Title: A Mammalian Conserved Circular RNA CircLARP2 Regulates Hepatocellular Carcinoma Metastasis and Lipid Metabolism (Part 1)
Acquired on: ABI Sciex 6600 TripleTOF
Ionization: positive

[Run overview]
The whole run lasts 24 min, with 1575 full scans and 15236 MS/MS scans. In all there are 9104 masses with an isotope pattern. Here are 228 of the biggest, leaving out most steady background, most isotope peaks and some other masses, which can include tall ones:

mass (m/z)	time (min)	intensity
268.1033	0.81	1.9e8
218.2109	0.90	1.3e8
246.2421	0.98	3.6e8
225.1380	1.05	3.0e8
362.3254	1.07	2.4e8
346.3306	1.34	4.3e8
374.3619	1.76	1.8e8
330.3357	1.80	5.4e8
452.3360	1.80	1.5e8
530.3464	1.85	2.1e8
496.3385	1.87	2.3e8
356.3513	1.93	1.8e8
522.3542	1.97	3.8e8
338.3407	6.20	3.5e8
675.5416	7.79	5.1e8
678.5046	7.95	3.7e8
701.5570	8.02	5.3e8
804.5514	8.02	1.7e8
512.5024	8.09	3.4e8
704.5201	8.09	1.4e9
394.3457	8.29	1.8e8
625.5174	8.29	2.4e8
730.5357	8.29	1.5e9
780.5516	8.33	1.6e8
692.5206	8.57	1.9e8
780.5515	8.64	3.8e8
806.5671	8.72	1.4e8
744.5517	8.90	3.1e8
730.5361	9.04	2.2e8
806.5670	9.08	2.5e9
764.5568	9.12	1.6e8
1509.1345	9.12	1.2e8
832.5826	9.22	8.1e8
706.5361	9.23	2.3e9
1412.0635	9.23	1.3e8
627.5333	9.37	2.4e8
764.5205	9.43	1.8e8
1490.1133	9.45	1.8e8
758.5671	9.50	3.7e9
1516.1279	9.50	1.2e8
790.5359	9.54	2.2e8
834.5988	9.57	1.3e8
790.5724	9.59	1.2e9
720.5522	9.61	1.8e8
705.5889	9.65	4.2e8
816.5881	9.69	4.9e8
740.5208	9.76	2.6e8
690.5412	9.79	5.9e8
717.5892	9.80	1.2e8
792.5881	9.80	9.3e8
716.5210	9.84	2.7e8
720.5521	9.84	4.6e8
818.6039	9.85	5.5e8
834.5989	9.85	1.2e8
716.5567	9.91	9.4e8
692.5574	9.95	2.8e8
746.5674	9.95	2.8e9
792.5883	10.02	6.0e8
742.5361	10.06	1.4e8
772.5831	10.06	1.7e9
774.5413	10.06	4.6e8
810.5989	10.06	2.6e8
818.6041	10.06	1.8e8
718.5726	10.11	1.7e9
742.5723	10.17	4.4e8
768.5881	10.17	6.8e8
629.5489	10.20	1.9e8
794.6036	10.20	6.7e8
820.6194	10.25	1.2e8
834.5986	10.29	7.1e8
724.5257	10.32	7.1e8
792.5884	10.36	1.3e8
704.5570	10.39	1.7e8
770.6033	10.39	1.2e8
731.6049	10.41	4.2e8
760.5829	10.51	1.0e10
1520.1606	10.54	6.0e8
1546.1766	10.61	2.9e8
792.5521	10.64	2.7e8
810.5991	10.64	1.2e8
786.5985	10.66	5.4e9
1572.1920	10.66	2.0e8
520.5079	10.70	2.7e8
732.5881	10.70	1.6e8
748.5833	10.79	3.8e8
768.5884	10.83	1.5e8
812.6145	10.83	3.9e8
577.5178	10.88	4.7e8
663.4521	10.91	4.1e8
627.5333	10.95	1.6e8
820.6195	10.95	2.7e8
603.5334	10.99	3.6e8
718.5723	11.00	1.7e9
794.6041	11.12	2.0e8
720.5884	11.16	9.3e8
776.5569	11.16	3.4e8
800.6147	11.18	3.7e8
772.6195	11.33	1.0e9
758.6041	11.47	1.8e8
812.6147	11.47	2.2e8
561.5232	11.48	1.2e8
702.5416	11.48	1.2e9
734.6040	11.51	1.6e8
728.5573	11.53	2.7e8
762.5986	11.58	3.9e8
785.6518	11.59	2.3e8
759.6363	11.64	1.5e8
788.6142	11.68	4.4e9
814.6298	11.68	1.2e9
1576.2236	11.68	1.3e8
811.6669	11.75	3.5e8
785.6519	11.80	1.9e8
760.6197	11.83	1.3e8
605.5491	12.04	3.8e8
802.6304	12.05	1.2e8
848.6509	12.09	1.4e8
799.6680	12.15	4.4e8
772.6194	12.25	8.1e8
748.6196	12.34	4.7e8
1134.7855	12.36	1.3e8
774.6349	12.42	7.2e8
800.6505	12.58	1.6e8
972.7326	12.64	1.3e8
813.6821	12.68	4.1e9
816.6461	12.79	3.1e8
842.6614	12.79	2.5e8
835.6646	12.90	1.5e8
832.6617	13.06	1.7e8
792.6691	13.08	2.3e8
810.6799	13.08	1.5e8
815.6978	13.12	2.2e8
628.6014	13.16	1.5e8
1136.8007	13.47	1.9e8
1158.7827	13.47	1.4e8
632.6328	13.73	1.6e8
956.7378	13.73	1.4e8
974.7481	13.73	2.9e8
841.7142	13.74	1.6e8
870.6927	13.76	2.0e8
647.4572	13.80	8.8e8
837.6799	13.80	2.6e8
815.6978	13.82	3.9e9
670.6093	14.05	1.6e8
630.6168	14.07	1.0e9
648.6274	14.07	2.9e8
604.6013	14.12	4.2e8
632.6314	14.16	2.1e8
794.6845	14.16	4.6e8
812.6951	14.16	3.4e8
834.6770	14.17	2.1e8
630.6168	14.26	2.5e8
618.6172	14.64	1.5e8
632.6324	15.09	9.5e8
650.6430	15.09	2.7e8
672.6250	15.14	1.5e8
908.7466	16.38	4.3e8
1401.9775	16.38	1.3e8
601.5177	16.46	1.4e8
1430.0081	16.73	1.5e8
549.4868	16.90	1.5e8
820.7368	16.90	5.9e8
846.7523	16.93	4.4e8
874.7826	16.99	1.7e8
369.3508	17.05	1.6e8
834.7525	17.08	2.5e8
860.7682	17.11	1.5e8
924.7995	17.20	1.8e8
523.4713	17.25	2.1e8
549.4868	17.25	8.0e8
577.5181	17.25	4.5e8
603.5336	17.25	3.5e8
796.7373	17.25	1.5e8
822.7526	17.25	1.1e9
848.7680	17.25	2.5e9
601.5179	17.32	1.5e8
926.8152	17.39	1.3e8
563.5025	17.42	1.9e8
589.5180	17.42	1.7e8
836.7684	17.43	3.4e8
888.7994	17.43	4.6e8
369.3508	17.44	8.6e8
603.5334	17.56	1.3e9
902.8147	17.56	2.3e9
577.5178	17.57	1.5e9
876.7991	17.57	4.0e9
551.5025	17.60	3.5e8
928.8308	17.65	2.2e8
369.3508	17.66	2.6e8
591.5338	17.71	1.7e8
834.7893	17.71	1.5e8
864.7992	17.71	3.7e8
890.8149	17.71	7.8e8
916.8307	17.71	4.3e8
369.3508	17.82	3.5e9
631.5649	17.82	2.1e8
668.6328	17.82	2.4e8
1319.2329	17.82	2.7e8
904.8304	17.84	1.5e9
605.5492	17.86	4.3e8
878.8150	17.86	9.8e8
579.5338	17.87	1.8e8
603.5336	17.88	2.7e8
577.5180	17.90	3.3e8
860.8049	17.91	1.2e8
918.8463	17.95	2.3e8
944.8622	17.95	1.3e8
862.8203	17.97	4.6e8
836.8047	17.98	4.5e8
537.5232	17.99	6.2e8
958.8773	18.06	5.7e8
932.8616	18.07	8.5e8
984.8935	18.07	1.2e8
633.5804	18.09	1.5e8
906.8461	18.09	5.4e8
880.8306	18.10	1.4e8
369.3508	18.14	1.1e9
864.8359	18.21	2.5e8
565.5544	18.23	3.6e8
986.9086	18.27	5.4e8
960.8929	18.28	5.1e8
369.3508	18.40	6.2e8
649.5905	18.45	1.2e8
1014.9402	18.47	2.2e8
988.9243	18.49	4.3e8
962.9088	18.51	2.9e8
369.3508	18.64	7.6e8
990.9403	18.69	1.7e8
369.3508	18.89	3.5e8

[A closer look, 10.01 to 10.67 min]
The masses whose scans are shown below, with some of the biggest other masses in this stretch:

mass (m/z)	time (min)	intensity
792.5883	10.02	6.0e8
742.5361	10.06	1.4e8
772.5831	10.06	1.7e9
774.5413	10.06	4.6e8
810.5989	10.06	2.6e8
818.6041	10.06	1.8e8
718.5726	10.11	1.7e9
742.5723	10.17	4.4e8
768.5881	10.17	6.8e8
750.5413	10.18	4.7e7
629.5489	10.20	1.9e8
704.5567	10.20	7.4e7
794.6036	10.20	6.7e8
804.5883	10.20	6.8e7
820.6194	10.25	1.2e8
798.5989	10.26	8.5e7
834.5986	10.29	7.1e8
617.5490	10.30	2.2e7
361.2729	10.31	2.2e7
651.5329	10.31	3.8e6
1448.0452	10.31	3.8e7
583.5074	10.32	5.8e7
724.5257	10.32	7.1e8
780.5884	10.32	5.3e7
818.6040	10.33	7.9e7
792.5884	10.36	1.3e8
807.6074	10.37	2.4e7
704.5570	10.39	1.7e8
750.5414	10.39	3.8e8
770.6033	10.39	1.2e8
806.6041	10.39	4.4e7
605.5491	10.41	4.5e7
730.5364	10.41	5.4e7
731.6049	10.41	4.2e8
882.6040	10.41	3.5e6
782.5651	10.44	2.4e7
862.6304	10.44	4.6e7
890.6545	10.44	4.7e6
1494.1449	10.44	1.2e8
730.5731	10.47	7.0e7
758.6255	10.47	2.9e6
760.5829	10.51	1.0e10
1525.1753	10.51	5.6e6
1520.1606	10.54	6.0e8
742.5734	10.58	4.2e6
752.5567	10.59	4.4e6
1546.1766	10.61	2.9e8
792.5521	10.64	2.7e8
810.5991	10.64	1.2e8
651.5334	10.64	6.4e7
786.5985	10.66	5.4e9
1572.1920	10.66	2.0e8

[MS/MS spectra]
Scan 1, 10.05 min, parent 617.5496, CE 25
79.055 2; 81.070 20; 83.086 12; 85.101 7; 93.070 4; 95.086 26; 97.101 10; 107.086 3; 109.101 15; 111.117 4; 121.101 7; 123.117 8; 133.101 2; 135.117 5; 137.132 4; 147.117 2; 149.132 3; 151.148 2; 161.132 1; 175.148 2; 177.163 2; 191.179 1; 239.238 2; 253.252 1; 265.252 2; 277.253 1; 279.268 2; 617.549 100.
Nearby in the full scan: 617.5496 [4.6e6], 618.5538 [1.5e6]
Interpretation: Best ion formula, uncertain: C40H73O4+.
Annotated peaks: 617.549 C40H73O4+ (precursor); 279.268 C19H35O+; 277.253 C19H33O+; 253.252 C17H33O+; 239.238 C16H31O+; 177.163 C13H21+; 175.148 C13H19+; 161.132 C12H17+; 151.148 C11H19+; 149.132 C11H17+; 147.117 C11H15+; 137.132 C10H17+; 135.117 C10H15+; 133.101 C10H13+; 123.117 C9H15+; 121.101 C9H13+; 111.117 C8H15+; 109.101 C8H13+; 107.086 C8H11+; 97.101 C7H13+; 95.086 C7H11+; 93.070 C7H9+; 85.101 C6H13+; 83.086 C6H11+; 81.070 C6H9+; 79.055 C6H7+

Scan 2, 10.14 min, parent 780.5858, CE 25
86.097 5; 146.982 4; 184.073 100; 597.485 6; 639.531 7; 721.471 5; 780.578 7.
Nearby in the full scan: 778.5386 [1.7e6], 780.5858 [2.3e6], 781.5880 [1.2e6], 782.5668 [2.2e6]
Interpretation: Likely formula C45H82NO7P ([M+H]+, ion C45H83NO7P+). Likely class: Glycerophospholipids.
Annotated peaks: 597.485 C32H70O7P+; 184.073 C5H15NO4P+; 86.097 C5H12N+

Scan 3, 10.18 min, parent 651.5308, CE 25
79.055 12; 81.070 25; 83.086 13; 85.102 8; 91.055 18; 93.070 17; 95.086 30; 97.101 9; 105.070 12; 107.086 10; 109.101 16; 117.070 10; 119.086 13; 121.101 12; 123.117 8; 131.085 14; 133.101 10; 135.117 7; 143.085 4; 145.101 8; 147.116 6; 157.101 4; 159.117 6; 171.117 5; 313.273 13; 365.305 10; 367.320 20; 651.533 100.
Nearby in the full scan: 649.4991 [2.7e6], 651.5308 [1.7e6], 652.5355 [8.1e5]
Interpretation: Likely formula C43H72O5 ([M+H-H2O]+, ion C43H71O4+). Likely class: Glycerolipids.
Annotated peaks: 651.533 C43H71O4+ (precursor); 367.320 C23H43O3+; 365.305 C23H41O3+; 313.273 C19H37O3+; 171.117 C13H15+; 159.117 C12H15+; 157.101 C12H13+; 147.116 C11H15+; 145.101 C11H13+; 143.085 C11H11+; 135.117 C10H15+; 133.101 C10H13+; 131.085 C10H11+; 123.117 C9H15+; 121.101 C9H13+; 119.086 C9H11+; 117.070 C9H9+; 109.101 C8H13+; 107.086 C8H11+; 105.070 C8H9+; 97.101 C7H13+; 95.086 C7H11+; 93.070 C7H9+; 91.055 C7H7+; 85.102 C6H13+; 83.086 C6H11+; 81.070 C6H9+; 79.055 C6H7+

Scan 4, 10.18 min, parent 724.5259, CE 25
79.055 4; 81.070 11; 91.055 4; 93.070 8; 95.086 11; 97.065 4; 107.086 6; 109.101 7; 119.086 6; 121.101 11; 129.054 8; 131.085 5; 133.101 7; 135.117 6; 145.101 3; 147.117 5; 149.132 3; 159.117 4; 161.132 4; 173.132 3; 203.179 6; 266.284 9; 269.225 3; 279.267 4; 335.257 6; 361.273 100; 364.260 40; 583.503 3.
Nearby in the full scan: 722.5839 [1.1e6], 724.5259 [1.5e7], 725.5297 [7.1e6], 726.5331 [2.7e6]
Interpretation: Composition C41H75NO7P+; not identified further.

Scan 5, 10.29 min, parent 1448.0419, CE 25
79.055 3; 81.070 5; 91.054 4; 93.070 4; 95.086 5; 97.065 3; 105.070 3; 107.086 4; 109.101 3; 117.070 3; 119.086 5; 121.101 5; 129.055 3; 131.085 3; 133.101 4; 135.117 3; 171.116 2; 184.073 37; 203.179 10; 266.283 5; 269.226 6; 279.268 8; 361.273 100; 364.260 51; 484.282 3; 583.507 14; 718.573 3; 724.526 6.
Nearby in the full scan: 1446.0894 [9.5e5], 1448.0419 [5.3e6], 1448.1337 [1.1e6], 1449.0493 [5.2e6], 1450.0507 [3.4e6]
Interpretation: Composition C82H149N2O14P2+; not identified further. Another ion of the same compound would help confirm this.

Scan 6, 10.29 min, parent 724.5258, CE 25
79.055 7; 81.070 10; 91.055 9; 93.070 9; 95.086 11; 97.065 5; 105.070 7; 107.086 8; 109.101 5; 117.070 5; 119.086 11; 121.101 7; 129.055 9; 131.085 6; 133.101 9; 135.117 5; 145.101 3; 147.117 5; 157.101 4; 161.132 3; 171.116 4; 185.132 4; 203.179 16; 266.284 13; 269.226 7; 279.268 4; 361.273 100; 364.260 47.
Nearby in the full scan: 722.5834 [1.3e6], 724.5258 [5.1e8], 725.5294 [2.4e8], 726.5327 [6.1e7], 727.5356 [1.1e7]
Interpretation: Composition C41H75NO7P+; not identified further. Likely class: Glycerophospholipids.
Annotated peaks: 364.260 C18H39NO4P+; 279.268 C19H35O+; 269.226 C20H29+; 266.284 C18H36N+; 203.179 C15H23+; 171.116 C13H15+; 157.101 C12H13+; 147.117 C11H15+; 135.117 C10H15+; 133.101 C10H13+; 131.085 C10H11+; 129.055 C6H9O3+; 121.101 C9H13+; 119.086 C9H11+; 117.070 C9H9+; 109.101 C8H13+; 107.086 C8H11+; 105.070 C8H9+; 97.065 C6H9O+; 95.086 C7H11+; 93.070 C7H9+; 91.055 C7H7+; 81.070 C6H9+; 79.055 C6H7+

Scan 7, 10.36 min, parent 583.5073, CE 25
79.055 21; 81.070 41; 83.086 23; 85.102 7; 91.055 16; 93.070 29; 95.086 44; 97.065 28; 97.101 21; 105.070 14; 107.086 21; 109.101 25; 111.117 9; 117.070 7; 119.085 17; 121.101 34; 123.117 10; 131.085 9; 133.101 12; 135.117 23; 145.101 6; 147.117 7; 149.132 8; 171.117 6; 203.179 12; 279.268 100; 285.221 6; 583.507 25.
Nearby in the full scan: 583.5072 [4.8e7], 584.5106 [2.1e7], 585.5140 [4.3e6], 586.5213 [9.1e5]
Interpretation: Best ion formula, uncertain: C39H67O3+.
Annotated peaks: 583.507 C39H67O3+ (precursor); 285.221 C20H29O+; 279.268 C19H35O+; 203.179 C15H23+; 171.117 C13H15+; 149.132 C11H17+; 147.117 C11H15+; 145.101 C11H13+; 135.117 C10H15+; 133.101 C10H13+; 131.085 C10H11+; 123.117 C9H15+; 121.101 C9H13+; 119.085 C9H11+; 117.070 C9H9+; 111.117 C8H15+; 109.101 C8H13+; 107.086 C8H11+; 105.070 C8H9+; 97.101 C7H13+; 97.065 C6H9O+; 95.086 C7H11+; 93.070 C7H9+; 91.055 C7H7+; 85.102 C6H13+; 83.086 C6H11+; 81.070 C6H9+; 79.055 C6H7+

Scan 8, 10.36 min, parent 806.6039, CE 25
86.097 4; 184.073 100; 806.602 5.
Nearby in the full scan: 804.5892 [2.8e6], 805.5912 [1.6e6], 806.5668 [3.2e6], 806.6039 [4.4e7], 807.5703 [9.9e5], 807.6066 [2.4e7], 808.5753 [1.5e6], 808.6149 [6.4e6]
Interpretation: Likely formula C47H84NO7P ([M+H]+, ion C47H85NO7P+). Likely class: Glycerophospholipids.
Annotated peaks: 806.602 C47H85NO7P+ (precursor); 184.073 C5H15NO4P+

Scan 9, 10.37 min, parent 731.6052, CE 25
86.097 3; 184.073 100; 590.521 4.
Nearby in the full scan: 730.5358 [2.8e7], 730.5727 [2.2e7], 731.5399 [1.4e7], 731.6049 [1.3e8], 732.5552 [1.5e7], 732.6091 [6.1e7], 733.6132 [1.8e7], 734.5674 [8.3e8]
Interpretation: Composition C41H84N2O6P+; not identified further. Likely class: Sphingolipids.
Annotated peaks: 184.073 C5H15NO4P+

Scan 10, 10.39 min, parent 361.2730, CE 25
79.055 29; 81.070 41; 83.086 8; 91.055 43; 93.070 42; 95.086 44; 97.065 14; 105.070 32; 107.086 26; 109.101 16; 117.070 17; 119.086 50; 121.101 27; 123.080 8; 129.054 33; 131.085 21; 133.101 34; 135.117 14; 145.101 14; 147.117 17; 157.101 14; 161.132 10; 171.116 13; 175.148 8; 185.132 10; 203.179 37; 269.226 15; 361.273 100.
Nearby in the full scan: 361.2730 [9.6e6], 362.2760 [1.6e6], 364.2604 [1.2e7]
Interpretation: Composition C23H37O3+; not identified further. Possibly formed in the source.
Annotated peaks: 361.273 C23H37O3+ (precursor); 269.226 C20H29+; 203.179 C15H23+; 185.132 C14H17+; 175.148 C13H19+; 171.116 C13H15+; 161.132 C12H17+; 157.101 C12H13+; 147.117 C11H15+; 145.101 C11H13+; 135.117 C10H15+; 133.101 C10H13+; 131.085 C10H11+; 129.054 C6H9O3+; 123.080 C8H11O+; 121.101 C9H13+; 119.086 C9H11+; 117.070 C9H9+; 109.101 C8H13+; 107.086 C8H11+; 105.070 C8H9+; 97.065 C6H9O+; 95.086 C7H11+; 93.070 C7H9+; 91.055 C7H7+; 83.086 C6H11+; 81.070 C6H9+; 79.055 C6H7+

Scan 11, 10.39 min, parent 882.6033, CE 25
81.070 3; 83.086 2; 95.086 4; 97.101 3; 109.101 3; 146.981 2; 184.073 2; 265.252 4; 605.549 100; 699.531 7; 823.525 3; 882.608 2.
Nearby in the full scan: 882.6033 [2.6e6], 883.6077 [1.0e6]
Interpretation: Likely formula C45H85O13P ([M+NH4]+, ion C45H89NO13P+). Likely class: Glycerophospholipids.
Annotated peaks: 882.608 C45H89NO13P+ (precursor); 605.549 C39H73O4+; 95.086 C7H11+

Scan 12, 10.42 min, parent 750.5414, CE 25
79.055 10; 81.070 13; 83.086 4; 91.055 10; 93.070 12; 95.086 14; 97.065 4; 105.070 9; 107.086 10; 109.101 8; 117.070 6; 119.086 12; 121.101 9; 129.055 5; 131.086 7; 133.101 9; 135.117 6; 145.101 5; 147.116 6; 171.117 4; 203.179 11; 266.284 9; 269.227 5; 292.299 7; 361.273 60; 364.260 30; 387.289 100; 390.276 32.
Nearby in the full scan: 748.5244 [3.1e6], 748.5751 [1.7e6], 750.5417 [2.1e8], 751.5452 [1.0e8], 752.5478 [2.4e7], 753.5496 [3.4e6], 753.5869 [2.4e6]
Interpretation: Composition C43H77NO7P+; not identified further. Likely class: Glycerophospholipids.
Annotated peaks: 390.276 C20H41NO4P+; 387.289 C25H39O3+; 364.260 C18H39NO4P+; 361.273 C23H37O3+; 292.299 C20H38N+; 269.227 C20H29+; 266.284 C18H36N+; 203.179 C15H23+; 147.116 C11H15+; 145.101 C11H13+; 135.117 C10H15+; 133.101 C10H13+; 131.086 C10H11+; 129.055 C6H9O3+; 121.101 C9H13+; 119.086 C9H11+; 117.070 C9H9+; 109.101 C8H13+; 107.086 C8H11+; 105.070 C8H9+; 97.065 C6H9O+; 95.086 C7H11+; 93.070 C7H9+; 91.055 C7H7+; 83.086 C6H11+; 81.070 C6H9+; 79.055 C6H7+

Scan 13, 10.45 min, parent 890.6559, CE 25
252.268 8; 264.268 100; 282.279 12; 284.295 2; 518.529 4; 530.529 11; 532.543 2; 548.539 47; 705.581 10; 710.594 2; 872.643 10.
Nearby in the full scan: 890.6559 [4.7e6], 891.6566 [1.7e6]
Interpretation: Likely formula C48H91NO13 ([M+H]+, ion C48H92NO13+). Likely class: Sphingolipids.
Annotated peaks: 548.539 C36H70NO2+; 530.529 C36H68NO+; 282.279 C18H36NO+; 264.268 C18H34N+; 252.268 C17H34N+

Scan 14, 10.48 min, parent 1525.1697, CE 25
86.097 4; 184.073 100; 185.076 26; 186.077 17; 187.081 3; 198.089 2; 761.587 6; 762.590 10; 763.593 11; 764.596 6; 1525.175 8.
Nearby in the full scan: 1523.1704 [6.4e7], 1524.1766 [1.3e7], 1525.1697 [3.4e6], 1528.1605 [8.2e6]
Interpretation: Best ion formula, uncertain: C86H164N3O14P2+.
Annotated peaks: 1525.175 C86H164N3O14P2+ (precursor); 184.073 C5H15NO4P+; 86.097 C5H12N+

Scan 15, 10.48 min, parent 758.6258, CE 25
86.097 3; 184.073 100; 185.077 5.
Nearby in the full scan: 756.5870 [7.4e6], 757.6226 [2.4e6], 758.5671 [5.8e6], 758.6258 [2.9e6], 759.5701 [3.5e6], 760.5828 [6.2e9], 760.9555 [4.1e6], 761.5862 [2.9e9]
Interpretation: Lipid SM 38:2;O2 (C43H85N2O6P, [M+H]+); chains and positions are not fixed. What was isolated is the M+1 isotope of that ion. The spectrum may be mixed.

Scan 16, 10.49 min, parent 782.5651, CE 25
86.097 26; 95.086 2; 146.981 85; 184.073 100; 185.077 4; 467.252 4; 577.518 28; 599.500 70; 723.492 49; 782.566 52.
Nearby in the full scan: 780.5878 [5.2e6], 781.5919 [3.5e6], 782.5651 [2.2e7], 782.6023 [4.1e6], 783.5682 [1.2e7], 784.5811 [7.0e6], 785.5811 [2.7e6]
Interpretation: Composition C42H82NNaO8P+; not identified further. Likely class: Glycerophospholipids.
Annotated peaks: 782.566 C42H82NNaO8P+ (precursor); 723.492 C39H73NaO8P+; 599.500 C37H68NaO4+; 146.981 C2H5NaO4P+; 86.097 C5H12N+

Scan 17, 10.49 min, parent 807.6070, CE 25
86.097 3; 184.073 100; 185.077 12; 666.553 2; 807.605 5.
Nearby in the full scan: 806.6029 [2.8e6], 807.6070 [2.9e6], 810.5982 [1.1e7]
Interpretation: Best ion formula, uncertain: C47H85NO7P+.

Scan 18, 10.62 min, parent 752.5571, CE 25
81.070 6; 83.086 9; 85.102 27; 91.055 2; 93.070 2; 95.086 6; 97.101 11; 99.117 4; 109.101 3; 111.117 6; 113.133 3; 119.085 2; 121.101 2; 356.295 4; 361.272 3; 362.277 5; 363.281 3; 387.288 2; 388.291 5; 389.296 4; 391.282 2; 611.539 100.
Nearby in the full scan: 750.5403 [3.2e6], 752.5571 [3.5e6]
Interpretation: Composition C43H79NO7P+; not identified further. Likely class: Glycerophospholipids.
Annotated peaks: 611.539 C41H71O3+; 356.295 C24H38NO+; 111.117 C8H15+; 99.117 C7H15+; 97.101 C7H13+; 95.086 C7H11+; 85.102 C6H13+; 83.086 C6H11+; 81.070 C6H9+

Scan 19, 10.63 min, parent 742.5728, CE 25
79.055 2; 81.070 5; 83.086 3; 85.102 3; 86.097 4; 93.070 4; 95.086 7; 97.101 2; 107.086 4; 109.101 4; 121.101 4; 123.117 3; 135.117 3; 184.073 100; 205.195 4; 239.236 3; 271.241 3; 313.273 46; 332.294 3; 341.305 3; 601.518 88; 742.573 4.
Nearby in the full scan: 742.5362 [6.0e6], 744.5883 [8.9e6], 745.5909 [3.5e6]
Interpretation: ether phosphatidylcholine; PC O-34:3; C42H80NO7P; [M+H]+. Sum composition; the individual chains are not resolved.
Annotated peaks: 742.573 C42H81NO7P+ (precursor); 601.518 C39H69O4+; 205.195 C15H25+; 184.073 C5H15NO4P+; 109.101 C8H13+; 95.086 C7H11+; 93.070 C7H9+; 81.070 C6H9+

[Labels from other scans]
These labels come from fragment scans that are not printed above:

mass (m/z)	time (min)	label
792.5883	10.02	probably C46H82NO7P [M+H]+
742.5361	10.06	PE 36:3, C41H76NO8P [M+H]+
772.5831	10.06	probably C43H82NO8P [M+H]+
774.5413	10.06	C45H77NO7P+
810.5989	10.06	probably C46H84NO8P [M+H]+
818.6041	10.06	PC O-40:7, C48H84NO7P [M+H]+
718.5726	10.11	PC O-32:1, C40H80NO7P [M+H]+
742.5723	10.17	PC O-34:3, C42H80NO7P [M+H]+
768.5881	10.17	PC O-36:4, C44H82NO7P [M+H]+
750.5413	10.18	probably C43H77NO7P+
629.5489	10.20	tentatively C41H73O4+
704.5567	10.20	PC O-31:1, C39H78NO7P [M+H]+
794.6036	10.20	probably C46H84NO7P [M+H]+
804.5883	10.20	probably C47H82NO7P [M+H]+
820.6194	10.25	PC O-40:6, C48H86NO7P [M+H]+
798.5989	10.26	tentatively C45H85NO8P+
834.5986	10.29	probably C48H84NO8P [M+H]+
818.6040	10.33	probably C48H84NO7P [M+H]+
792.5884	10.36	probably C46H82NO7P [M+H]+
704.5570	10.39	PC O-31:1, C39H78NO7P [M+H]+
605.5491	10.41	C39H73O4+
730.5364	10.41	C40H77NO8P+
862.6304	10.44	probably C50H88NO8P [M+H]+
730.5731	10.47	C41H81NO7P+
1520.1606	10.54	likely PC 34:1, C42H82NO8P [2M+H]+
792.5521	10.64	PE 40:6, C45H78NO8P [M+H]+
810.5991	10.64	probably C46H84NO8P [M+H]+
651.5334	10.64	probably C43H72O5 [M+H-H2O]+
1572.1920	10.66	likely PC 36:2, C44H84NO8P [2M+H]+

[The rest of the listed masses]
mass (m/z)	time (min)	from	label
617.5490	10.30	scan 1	tentatively C40H73O4+
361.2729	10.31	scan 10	C23H37O3+
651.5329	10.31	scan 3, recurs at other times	probably C43H72O5 [M+H-H2O]+ (perhaps background, or a peak's tail)
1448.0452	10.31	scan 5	probably C82H149N2O14P2+
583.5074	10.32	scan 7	tentatively C39H67O3+
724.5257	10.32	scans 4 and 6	probably C41H75NO7P+
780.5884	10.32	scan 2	probably C45H82NO7P [M+H]+
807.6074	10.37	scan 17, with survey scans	probably an isotope peak of 806.6041
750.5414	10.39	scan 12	C43H77NO7P+
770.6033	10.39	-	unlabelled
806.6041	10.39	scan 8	probably C47H84NO7P [M+H]+
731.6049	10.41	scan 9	C41H84N2O6P+
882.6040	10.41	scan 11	probably C45H85O13P [M+NH4]+
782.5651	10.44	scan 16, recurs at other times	C42H82NNaO8P+ (perhaps background, or a peak's tail)
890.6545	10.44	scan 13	probably C48H91NO13 [M+H]+
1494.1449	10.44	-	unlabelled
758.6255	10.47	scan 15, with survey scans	probably an isotope peak of 757.6215
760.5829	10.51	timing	probably [M+H]+ of the molecule that gives 1520.1606 (likely PC 34:1)
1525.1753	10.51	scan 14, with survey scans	probably an isotope peak of 1520.1606, and not the ion that its scan alone suggests
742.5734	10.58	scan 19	PC O-34:3, C42H80NO7P [M+H]+
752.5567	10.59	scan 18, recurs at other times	C43H79NO7P+ (perhaps background, or a peak's tail)
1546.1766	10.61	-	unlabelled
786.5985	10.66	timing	probably [M+H]+ of the molecule that gives 1572.1920 (likely PC 36:2)

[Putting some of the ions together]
- At 10.54 min, 2 masses probably come from one molecule, likely PC 34:1 (C42H82NO8P): 1520.1606 [2M+H]+ and 760.5829 [M+H]+.
- At 10.66 min, 2 masses probably come from one molecule, likely PC 36:2 (C44H84NO8P): 1572.1920 [2M+H]+ and 786.5985 [M+H]+.